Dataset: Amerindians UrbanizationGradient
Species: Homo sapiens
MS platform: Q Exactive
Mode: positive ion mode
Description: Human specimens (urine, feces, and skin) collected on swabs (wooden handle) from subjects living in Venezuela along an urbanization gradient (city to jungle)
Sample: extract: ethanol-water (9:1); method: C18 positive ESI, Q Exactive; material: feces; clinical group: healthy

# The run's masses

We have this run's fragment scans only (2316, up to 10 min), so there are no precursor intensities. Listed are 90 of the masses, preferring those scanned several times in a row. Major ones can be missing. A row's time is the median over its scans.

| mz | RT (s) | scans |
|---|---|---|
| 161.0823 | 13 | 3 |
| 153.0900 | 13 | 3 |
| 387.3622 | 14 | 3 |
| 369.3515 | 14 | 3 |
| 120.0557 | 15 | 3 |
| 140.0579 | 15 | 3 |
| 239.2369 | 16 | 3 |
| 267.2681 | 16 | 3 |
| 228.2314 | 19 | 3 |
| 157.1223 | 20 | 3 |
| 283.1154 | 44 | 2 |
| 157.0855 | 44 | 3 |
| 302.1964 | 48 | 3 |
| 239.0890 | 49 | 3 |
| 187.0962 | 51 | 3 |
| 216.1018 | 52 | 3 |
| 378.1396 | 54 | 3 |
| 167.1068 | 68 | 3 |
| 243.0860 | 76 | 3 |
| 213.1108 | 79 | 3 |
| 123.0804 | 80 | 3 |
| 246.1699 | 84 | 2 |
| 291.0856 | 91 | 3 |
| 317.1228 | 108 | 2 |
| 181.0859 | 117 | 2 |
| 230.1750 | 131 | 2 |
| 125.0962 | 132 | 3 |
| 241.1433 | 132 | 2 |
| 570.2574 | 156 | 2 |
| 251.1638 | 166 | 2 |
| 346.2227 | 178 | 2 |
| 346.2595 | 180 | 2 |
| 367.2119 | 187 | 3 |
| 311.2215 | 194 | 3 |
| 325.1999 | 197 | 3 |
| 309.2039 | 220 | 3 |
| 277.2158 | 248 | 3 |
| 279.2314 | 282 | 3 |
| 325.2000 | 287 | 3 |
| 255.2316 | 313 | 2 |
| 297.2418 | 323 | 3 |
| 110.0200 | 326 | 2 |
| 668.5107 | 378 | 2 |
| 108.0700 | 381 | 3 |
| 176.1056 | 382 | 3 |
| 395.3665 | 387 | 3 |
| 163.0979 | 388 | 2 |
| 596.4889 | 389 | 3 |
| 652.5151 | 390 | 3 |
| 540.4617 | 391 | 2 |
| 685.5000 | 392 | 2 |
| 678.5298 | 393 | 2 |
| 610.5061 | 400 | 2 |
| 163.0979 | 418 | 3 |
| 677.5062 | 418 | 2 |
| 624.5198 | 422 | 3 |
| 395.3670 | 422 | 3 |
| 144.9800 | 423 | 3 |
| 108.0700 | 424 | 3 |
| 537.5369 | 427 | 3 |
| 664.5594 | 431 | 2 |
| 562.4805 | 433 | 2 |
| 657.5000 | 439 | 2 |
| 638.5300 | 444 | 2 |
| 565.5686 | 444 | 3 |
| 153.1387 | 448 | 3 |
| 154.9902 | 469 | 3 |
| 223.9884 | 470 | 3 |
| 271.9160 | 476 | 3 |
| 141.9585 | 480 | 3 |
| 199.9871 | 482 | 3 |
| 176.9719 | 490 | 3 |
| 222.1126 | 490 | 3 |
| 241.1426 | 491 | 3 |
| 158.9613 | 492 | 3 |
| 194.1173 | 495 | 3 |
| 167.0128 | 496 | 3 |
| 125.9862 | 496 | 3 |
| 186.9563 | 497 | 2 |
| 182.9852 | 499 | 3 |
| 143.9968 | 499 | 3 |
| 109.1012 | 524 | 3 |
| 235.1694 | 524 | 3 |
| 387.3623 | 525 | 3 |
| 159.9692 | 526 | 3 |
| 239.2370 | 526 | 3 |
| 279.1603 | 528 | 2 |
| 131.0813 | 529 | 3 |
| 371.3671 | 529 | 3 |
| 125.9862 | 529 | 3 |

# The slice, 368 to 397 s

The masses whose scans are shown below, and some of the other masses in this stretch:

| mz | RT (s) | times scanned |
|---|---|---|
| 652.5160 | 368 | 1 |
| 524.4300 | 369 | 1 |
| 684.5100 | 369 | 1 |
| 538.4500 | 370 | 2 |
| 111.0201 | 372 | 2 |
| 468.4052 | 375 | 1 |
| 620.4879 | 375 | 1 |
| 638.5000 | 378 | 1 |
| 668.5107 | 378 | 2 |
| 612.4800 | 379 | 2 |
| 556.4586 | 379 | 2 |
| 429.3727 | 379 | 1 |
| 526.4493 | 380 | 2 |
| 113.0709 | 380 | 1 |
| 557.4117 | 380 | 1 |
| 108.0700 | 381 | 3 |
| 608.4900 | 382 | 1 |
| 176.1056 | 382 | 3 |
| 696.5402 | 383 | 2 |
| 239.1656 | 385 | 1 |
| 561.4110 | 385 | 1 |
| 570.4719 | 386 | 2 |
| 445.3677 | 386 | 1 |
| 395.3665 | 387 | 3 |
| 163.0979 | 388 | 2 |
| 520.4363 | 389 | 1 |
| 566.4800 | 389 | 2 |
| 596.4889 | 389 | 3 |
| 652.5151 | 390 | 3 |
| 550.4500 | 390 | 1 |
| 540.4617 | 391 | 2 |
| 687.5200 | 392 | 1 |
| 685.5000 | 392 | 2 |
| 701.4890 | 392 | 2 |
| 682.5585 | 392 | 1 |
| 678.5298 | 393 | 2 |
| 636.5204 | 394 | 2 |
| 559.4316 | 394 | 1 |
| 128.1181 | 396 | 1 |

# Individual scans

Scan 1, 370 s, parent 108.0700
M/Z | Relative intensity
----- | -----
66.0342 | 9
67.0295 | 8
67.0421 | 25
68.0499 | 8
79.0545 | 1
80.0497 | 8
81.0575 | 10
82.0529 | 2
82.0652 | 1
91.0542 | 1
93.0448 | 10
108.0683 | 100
By mass alone: 93.0448 C5H5N2+, 80.0497 C5H6N+, 68.0499 C4H6N+, 67.0295 C3H3N2+, 66.0342 C4H4N+.

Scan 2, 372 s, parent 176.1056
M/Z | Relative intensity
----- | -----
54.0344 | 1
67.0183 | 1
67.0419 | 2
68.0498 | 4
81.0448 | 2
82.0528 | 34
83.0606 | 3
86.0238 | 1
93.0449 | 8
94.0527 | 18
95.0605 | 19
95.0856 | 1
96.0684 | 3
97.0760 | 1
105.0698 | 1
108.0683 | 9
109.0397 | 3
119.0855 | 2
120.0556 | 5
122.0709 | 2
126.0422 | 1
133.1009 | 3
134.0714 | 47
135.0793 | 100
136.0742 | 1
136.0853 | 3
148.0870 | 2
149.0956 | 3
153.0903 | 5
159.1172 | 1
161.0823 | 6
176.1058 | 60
Not annotated.

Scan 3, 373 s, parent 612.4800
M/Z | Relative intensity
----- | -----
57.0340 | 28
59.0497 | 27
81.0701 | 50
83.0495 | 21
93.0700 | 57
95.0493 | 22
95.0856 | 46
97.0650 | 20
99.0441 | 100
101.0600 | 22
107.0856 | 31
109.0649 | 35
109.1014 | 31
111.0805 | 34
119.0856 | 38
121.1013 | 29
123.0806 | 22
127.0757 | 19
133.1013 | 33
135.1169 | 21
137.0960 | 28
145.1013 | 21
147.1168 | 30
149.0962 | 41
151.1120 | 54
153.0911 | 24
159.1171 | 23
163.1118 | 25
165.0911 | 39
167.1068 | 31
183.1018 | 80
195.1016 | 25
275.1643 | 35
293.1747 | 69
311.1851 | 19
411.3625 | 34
Ion formula probably C35H66NO7+.
Fragment ions: 57.0340: C3H5O+; 59.0497: C3H7O+; 81.0701: C6H9+; 83.0495: C5H7O+; 93.0700: C7H9+; 95.0493: C6H7O+; 95.0856: C7H11+; 97.0650: C6H9O+; 99.0441: C5H7O2+; 101.0600: C5H9O2+; 107.0856: C8H11+; 109.0649: C7H9O+; 109.1014: C8H13+; 111.0805: C7H11O+; 119.0856: C9H11+; 127.0757: C7H11O2+; 137.0960: C9H13O+; 145.1013: C11H13+; 149.0962: C10H13O+; 151.1120: C10H15O+; 153.0911: C9H13O2+; 159.1171: C12H15+; 163.1118: C11H15O+; 165.0911: C10H13O2+; 167.1068: C10H15O2+; 183.1018: C10H15O3+; 195.1016: C11H15O3+; 275.1643: C17H23O3+; 293.1747: C17H25O4+; 311.1851: C17H27O5+

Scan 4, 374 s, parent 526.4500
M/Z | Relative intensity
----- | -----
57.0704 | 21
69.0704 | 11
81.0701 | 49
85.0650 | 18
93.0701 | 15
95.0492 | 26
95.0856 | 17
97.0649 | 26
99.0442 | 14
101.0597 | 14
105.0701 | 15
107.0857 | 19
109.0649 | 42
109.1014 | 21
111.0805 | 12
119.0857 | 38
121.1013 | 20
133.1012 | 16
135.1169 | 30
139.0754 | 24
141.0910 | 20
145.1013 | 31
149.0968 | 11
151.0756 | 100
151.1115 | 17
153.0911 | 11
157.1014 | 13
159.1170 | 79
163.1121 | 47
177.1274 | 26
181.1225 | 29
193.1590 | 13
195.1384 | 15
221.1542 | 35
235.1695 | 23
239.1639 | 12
Ion formula probably C31H60NO5+. Another ion of the same compound would help confirm this.
Fragment ions: 57.0704: C4H9+; 69.0704: C5H9+; 81.0701: C6H9+; 85.0650: C5H9O+; 93.0701: C7H9+; 95.0492: C6H7O+; 95.0856: C7H11+; 97.0649: C6H9O+; 99.0442: C5H7O2+; 101.0597: C5H9O2+; 105.0701: C8H9+; 107.0857: C8H11+; 109.0649: C7H9O+; 109.1014: C8H13+; 111.0805: C7H11O+; 119.0857: C9H11+; 139.0754: C8H11O2+; 141.0910: C8H13O2+; 145.1013: C11H13+; 149.0968: C10H13O+; 151.0756: C9H11O2+; 151.1115: C10H15O+; 153.0911: C9H13O2+; 157.1014: C12H13+; 159.1170: C12H15+; 163.1121: C11H15O+; 177.1274: C12H17O+; 181.1225: C11H17O2+; 193.1590: C13H21O+; 195.1384: C12H19O2+; 221.1542: C14H21O2+; 235.1695: C15H23O2+; 239.1639: C14H23O3+

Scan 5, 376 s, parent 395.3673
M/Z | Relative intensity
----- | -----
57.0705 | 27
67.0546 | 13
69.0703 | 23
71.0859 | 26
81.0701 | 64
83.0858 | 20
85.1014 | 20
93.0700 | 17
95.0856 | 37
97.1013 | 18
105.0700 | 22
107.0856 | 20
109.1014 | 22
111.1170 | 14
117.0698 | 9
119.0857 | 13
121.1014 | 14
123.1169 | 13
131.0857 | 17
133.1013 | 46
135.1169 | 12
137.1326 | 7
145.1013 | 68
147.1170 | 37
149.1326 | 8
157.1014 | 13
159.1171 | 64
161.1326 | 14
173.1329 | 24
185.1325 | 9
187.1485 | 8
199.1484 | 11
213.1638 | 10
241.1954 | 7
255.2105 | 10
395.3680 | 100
C29H47+; most likely C29H50O2 as [M+H-2H2O]+. No structure assigned. Class: Steroids and steroid derivatives.
Fragment ions: 57.0705: C4H9+; 67.0546: C5H7+; 69.0703: C5H9+; 71.0859: C5H11+; 81.0701: C6H9+; 83.0858: C6H11+; 85.1014: C6H13+; 93.0700: C7H9+; 95.0856: C7H11+; 97.1013: C7H13+; 105.0700: C8H9+; 107.0856: C8H11+; 109.1014: C8H13+; 111.1170: C8H15+; 117.0698: C9H9+; 119.0857: C9H11+; 123.1169: C9H15+; 131.0857: C10H11+; 137.1326: C10H17+; 145.1013: C11H13+; 149.1326: C11H17+; 157.1014: C12H13+; 159.1171: C12H15+; 161.1326: C12H17+; 173.1329: C13H17+; 185.1325: C14H17+; 187.1485: C14H19+; 199.1484: C15H19+; 213.1638: C16H21+; 241.1954: C18H25+; 255.2105: C19H27+; 395.3680: precursor

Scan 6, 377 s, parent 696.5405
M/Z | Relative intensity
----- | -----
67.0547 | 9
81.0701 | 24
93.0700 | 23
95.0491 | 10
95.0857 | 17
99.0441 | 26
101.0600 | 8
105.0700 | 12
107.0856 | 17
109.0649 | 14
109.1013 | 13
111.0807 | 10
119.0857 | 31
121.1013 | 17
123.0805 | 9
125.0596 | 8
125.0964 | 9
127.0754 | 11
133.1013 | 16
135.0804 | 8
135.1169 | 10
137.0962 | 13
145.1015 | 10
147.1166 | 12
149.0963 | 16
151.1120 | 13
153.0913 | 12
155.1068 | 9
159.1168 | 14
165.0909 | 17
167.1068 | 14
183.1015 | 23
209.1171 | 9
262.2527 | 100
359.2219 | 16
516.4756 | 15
C40H74NO8+; most likely C40H73NO8 as [M+H]+. No structure assigned. Class: Sphingolipids.
Fragment ions: 67.0547: C5H7+; 81.0701: C6H9+; 93.0700: C7H9+; 95.0491: C6H7O+; 95.0857: C7H11+; 99.0441: C5H7O2+; 101.0600: C5H9O2+; 105.0700: C8H9+; 107.0856: C8H11+; 109.0649: C7H9O+; 109.1013: C8H13+; 111.0807: C7H11O+; 119.0857: C9H11+; 125.0596: C7H9O2+; 127.0754: C7H11O2+; 135.0804: C9H11O+; 137.0962: C9H13O+; 145.1015: C11H13+; 149.0963: C10H13O+; 151.1120: C10H15O+; 153.0913: C9H13O2+; 155.1068: C9H15O2+; 159.1168: C12H15+; 165.0909: C10H13O2+; 167.1068: C10H15O2+; 183.1015: C10H15O3+; 209.1171: C12H17O3+; 262.2527: C18H32N+; 359.2219: C22H31O4+

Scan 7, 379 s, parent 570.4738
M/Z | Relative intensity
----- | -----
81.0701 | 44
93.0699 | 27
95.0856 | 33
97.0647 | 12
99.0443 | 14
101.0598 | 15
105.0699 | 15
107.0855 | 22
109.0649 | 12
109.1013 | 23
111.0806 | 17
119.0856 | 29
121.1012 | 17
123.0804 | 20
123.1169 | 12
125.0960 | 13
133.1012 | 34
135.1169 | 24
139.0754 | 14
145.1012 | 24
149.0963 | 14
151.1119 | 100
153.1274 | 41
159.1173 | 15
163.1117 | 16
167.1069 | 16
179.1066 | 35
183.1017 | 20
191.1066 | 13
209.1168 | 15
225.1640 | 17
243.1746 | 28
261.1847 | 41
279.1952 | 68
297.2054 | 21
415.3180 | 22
Ion formula probably C33H64NO6+.
Fragment ions: 81.0701: C6H9+; 93.0699: C7H9+; 95.0856: C7H11+; 97.0647: C6H9O+; 99.0443: C5H7O2+; 101.0598: C5H9O2+; 105.0699: C8H9+; 107.0855: C8H11+; 109.0649: C7H9O+; 109.1013: C8H13+; 111.0806: C7H11O+; 119.0856: C9H11+; 123.1169: C9H15+; 139.0754: C8H11O2+; 145.1012: C11H13+; 149.0963: C10H13O+; 151.1119: C10H15O+; 153.1274: C10H17O+; 159.1173: C12H15+; 163.1117: C11H15O+; 167.1069: C10H15O2+; 179.1066: C11H15O2+; 183.1017: C10H15O3+; 191.1066: C12H15O2+; 209.1168: C12H17O3+; 225.1640: C17H21+; 243.1746: C17H23O+; 261.1847: C17H25O2+; 279.1952: C17H27O3+; 297.2054: C17H29O4+

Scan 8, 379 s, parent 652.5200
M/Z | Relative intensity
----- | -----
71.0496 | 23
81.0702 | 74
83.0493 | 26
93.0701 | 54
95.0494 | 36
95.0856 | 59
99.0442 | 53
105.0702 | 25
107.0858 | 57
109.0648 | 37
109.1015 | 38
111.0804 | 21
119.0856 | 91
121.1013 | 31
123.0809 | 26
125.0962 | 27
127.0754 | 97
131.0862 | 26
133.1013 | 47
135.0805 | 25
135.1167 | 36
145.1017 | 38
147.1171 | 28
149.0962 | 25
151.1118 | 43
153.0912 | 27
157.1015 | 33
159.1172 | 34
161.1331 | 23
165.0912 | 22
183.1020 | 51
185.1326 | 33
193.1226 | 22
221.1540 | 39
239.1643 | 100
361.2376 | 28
By mass alone: 161.1331 C12H17+, 159.1172 C12H15+, 157.1015 C12H13+, 145.1017 C11H13+, 131.0862 C10H11+, 119.0856 C9H11+, 109.1015 C8H13+, 107.0858 C8H11+, 105.0702 C8H9+, 99.0442 C5H7O2+, 95.0856 C7H11+, 95.0494 C6H7O+, 93.0701 C7H9+, 83.0493 C5H7O+, 81.0702 C6H9+, 71.0496 C4H7O+.

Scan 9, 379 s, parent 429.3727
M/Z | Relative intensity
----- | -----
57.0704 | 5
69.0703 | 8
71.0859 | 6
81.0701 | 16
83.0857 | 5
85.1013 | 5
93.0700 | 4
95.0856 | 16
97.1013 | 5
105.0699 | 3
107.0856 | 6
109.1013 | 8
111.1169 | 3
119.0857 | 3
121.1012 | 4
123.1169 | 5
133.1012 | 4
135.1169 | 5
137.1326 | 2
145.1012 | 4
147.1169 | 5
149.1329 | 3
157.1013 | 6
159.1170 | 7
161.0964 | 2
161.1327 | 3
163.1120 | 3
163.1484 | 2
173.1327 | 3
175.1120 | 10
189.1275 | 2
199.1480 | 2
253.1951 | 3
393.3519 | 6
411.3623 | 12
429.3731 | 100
[M+H]+ of C29H48O2; a weak lead is CCC(CCC(C)C1CCC2C3C(=O)C=C4CC(O)CCC4(C)C3CCC12C)C(C)C or something close to it. Class: Steroids and steroid derivatives.
Fragment ions: 57.0704: C4H9+; 69.0703: C5H9+; 71.0859: C5H11+; 81.0701: C6H9+; 83.0857: C6H11+; 85.1013: C6H13+; 93.0700: C7H9+; 95.0856: C7H11+; 97.1013: C7H13+; 105.0699: C8H9+; 107.0856: C8H11+; 109.1013: C8H13+; 111.1169: C8H15+; 119.0857: C9H11+; 123.1169: C9H15+; 137.1326: C10H17+; 145.1012: C11H13+; 149.1329: C11H17+; 157.1013: C12H13+; 159.1170: C12H15+; 161.0964: C11H13O+; 161.1327: C12H17+; 163.1120: C11H15O+; 163.1484: C12H19+; 173.1327: C13H17+; 175.1120: C12H15O+; 189.1275: C13H17O+; 199.1480: C15H19+; 393.3519: C29H45+ (2 H2O lost); 411.3623: C29H47O+ (H2O lost); 429.3731: precursor
Chance of each structure for C29H48O2 [M+H]+: CCC(CCC(C)C1CCC2C3C(=O)C=C4CC(O)CCC4(C)C3CCC12C)C(C)C, p=40%; Stigmastane-3,6-dione, CCC(CCC(C)C1CCC2C3CC(=O)C4CC(=O)CCC4(C)C3CCC12C)C(C)C, p=8%; CCC(CCC(C)C1CCC2C3C(C=O)=C4CC(O)CCC4(C)C3CCC12C)C(C)C, p=4%; CCC(CCC(C)C1CCC2C3C(=O)C(=O)C4CCCCC4(C)C3CCC12C)C(C)C, p=3%; not listed, p=45%

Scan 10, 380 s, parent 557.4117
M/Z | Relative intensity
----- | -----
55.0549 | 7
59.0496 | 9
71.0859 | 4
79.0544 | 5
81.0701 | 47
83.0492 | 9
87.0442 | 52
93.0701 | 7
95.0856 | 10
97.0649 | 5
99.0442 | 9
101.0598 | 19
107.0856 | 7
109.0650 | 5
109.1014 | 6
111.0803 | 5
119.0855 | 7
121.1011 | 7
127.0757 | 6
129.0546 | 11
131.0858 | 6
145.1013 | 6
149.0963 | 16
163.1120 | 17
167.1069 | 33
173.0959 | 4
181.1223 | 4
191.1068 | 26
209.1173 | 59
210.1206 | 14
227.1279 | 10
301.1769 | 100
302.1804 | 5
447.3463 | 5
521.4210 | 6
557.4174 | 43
By mass alone: 163.1120 C11H15O+, 149.0963 C10H13O+, 145.1013 C11H13+, 131.0858 C10H11+, 127.0757 C7H11O2+, 119.0855 C9H11+, 109.1014 C8H13+, 107.0856 C8H11+, 99.0442 C5H7O2+, 95.0856 C7H11+, 93.0701 C7H9+, 87.0442 C4H7O2+, 81.0701 C6H9+, 59.0496 C3H7O+, 55.0549 C4H7+.

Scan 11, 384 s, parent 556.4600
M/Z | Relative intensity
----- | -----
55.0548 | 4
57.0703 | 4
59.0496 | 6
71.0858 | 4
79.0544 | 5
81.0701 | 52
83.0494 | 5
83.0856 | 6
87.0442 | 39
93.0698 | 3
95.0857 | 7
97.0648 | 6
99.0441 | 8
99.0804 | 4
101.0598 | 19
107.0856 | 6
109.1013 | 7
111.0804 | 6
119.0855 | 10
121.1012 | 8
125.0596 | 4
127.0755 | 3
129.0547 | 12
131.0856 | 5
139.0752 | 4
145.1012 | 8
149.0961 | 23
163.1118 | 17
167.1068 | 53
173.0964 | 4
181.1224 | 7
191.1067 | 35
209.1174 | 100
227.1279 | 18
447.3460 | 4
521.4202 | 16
C32H62NO6+; most likely C32H58O6 as [M+NH4]+. No structure assigned.
Fragment ions: 55.0548: C4H7+; 57.0703: C4H9+; 59.0496: C3H7O+; 71.0858: C5H11+; 79.0544: C6H7+; 81.0701: C6H9+; 83.0494: C5H7O+; 83.0856: C6H11+; 87.0442: C4H7O2+; 95.0857: C7H11+; 97.0648: C6H9O+; 99.0441: C5H7O2+; 101.0598: C5H9O2+; 107.0856: C8H11+; 109.1013: C8H13+; 111.0804: C7H11O+; 119.0855: C9H11+; 129.0547: C6H9O3+; 131.0856: C10H11+; 145.1012: C11H13+; 149.0961: C10H13O+; 163.1118: C11H15O+; 167.1068: C10H15O2+; 181.1224: C11H17O2+; 191.1067: C12H15O2+; 209.1174: C12H17O3+; 227.1279: C12H19O4+; 521.4202: C32H57O5+ (H2O + NH3 lost)

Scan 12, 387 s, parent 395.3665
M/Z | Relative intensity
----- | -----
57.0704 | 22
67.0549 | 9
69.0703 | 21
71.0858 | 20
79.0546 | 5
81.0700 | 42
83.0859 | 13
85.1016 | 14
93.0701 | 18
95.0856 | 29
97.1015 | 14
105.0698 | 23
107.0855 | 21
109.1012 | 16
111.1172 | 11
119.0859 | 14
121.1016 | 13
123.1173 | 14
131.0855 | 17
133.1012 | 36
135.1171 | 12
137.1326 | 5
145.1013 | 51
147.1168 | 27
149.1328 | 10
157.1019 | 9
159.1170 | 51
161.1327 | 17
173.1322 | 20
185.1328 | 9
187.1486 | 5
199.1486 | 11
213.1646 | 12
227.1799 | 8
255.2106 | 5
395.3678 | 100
C29H47+; most likely C29H50O2 as [M+H-2H2O]+. No structure assigned. Class: Steroids and steroid derivatives.
Fragment ions: 57.0704: C4H9+; 67.0549: C5H7+; 69.0703: C5H9+; 71.0858: C5H11+; 79.0546: C6H7+; 81.0700: C6H9+; 83.0859: C6H11+; 85.1016: C6H13+; 93.0701: C7H9+; 95.0856: C7H11+; 97.1015: C7H13+; 105.0698: C8H9+; 107.0855: C8H11+; 109.1012: C8H13+; 111.1172: C8H15+; 119.0859: C9H11+; 123.1173: C9H15+; 131.0855: C10H11+; 137.1326: C10H17+; 145.1013: C11H13+; 149.1328: C11H17+; 157.1019: C12H13+; 159.1170: C12H15+; 161.1327: C12H17+; 173.1322: C13H17+; 185.1328: C14H17+; 187.1486: C14H19+; 199.1486: C15H19+; 213.1646: C16H21+; 227.1799: C17H23+; 255.2106: C19H27+; 395.3678: precursor

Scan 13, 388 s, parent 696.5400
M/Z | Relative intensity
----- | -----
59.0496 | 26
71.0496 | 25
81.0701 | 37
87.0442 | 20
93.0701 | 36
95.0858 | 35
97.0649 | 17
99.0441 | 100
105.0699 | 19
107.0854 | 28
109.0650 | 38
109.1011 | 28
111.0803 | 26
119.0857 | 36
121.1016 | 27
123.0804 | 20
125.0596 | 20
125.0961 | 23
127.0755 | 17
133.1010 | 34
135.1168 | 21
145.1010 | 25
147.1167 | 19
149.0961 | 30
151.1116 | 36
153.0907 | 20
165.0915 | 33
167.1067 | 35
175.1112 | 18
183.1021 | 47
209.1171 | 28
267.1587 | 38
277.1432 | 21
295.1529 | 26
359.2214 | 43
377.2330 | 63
Ion formula probably C40H74NO8+. This scan alone may not settle the call.
Fragment ions: 59.0496: C3H7O+; 71.0496: C4H7O+; 81.0701: C6H9+; 87.0442: C4H7O2+; 93.0701: C7H9+; 95.0858: C7H11+; 97.0649: C6H9O+; 99.0441: C5H7O2+; 105.0699: C8H9+; 107.0854: C8H11+; 109.0650: C7H9O+; 109.1011: C8H13+; 111.0803: C7H11O+; 119.0857: C9H11+; 125.0596: C7H9O2+; 127.0755: C7H11O2+; 145.1010: C11H13+; 149.0961: C10H13O+; 151.1116: C10H15O+; 153.0907: C9H13O2+; 165.0915: C10H13O2+; 167.1067: C10H15O2+; 175.1112: C12H15O+; 183.1021: C10H15O3+; 209.1171: C12H17O3+; 267.1587: C15H23O4+; 277.1432: C16H21O4+; 295.1529: C16H23O5+; 359.2214: C22H31O4+; 377.2330: C22H33O5+

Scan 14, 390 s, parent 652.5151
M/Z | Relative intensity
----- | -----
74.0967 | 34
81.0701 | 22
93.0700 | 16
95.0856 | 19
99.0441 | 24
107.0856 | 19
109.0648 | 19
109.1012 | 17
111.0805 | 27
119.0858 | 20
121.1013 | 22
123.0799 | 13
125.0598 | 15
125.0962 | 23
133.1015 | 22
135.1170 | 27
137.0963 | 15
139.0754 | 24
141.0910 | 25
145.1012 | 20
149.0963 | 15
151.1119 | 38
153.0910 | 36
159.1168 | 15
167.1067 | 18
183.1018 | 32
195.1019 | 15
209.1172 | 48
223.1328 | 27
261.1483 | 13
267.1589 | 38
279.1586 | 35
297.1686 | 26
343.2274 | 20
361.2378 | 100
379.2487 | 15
Ion formula probably C38H70NO7+.
Fragment ions: 81.0701: C6H9+; 93.0700: C7H9+; 95.0856: C7H11+; 99.0441: C5H7O2+; 107.0856: C8H11+; 109.0648: C7H9O+; 109.1012: C8H13+; 111.0805: C7H11O+; 119.0858: C9H11+; 125.0598: C7H9O2+; 137.0963: C9H13O+; 139.0754: C8H11O2+; 141.0910: C8H13O2+; 145.1012: C11H13+; 149.0963: C10H13O+; 151.1119: C10H15O+; 153.0910: C9H13O2+; 159.1168: C12H15+; 167.1067: C10H15O2+; 183.1018: C10H15O3+; 195.1019: C11H15O3+; 209.1172: C12H17O3+; 223.1328: C13H19O3+; 261.1483: C16H21O3+; 267.1589: C15H23O4+; 279.1586: C16H23O4+; 297.1686: C16H25O5+; 343.2274: C22H31O3+; 379.2487: C22H35O5+

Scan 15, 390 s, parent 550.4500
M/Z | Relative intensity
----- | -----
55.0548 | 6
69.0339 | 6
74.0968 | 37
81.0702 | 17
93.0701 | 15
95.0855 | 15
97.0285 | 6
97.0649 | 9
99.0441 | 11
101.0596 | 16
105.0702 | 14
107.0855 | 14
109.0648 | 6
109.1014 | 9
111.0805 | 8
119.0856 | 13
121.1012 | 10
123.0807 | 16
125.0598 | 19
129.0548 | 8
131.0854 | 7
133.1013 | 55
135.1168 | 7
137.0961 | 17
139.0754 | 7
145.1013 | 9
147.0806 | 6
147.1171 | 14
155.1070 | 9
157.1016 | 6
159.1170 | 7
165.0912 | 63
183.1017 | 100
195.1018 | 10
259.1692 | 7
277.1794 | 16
By mass alone: 159.1170 C12H15+, 157.1016 C12H13+, 155.1070 C9H15O2+, 145.1013 C11H13+, 131.0854 C10H11+, 129.0548 C6H9O3+, 119.0856 C9H11+, 109.1014 C8H13+, 107.0855 C8H11+, 105.0702 C8H9+, 97.0649 C6H9O+, 97.0285 C5H5O2+, 95.0855 C7H11+, 93.0701 C7H9+, 81.0702 C6H9+, 74.0968 C4H12N+, 69.0339 C4H5O+, 55.0548 C4H7+. Candidate ion formulas, none certain: C30H64NO5S+ 0.29.

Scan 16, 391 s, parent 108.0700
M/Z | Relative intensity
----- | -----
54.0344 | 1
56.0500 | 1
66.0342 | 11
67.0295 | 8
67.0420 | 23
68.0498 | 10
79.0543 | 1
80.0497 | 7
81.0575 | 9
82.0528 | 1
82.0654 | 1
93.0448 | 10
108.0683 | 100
By mass alone: 93.0448 C5H5N2+, 80.0497 C5H6N+, 68.0498 C4H6N+, 67.0295 C3H3N2+, 66.0342 C4H4N+.

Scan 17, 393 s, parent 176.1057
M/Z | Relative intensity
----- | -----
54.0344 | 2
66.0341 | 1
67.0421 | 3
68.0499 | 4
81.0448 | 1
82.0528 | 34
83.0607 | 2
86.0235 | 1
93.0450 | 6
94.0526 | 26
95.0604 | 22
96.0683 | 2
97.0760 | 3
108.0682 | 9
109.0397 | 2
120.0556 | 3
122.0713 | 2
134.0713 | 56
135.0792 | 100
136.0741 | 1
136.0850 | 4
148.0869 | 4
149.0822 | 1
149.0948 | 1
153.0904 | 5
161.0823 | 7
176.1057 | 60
Ion formula probably C9H15NNaO+. Another ion of the same compound would help confirm this.

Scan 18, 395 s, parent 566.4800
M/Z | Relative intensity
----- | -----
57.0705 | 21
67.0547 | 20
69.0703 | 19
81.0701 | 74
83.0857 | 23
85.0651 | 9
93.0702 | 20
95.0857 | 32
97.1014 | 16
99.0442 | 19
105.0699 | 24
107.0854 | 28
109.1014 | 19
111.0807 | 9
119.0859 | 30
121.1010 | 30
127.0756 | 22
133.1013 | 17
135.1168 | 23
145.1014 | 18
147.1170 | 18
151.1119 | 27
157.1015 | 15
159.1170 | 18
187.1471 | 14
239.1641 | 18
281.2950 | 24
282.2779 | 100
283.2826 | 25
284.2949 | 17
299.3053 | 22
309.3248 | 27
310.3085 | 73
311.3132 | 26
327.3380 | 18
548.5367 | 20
By mass alone: 159.1170 C12H15+, 157.1015 C12H13+, 151.1119 C10H15O+, 145.1014 C11H13+, 127.0756 C7H11O2+, 119.0859 C9H11+, 111.0807 C7H11O+, 109.1014 C8H13+, 107.0854 C8H11+, 105.0699 C8H9+, 99.0442 C5H7O2+, 97.1014 C7H13+, 95.0857 C7H11+, 93.0702 C7H9+, 85.0651 C5H9O+, 83.0857 C6H11+, 81.0701 C6H9+, 69.0703 C5H9+, 67.0547 C5H7+, 57.0705 C4H9+.

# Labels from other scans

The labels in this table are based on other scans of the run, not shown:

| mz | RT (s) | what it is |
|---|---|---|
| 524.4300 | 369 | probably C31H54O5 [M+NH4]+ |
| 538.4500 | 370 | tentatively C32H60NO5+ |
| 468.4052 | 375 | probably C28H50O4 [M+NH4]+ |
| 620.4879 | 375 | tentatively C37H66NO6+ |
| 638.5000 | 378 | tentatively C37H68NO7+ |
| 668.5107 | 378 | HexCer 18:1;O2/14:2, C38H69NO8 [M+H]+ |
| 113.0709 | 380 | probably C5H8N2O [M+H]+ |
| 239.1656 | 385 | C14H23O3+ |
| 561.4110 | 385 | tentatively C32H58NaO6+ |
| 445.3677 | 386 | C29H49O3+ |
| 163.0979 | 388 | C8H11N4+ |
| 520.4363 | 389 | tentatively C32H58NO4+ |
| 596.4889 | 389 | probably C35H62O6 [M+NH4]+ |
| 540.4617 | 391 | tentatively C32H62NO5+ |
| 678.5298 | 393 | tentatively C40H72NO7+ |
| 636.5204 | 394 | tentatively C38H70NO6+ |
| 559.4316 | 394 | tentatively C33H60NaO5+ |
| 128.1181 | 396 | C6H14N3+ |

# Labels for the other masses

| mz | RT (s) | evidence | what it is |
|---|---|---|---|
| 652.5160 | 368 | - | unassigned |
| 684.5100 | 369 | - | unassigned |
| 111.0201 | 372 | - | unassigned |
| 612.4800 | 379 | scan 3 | tentatively C35H66NO7+ |
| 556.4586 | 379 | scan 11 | probably C32H58O6 [M+NH4]+ |
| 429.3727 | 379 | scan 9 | tentatively CCC(CCC(C)C1CCC2C3C(=O)C=C4CC(O)CCC4(C)C3CCC12C)C(C)C or an isomer, C29H48O2 [M+H]+ |
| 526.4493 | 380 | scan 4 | tentatively C31H60NO5+ |
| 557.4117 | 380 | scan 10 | unassigned |
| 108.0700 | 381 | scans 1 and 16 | unassigned |
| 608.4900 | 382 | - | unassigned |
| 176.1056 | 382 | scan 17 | tentatively C9H15NNaO+ |
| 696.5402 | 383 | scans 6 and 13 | probably C40H73NO8 [M+H]+ |
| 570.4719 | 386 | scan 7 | tentatively C33H64NO6+ |
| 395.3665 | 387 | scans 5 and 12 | probably C29H50O2 [M+H-2H2O]+ |
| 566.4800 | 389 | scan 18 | unassigned |
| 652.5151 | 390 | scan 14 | tentatively C38H70NO7+ |
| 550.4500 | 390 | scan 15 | unassigned |
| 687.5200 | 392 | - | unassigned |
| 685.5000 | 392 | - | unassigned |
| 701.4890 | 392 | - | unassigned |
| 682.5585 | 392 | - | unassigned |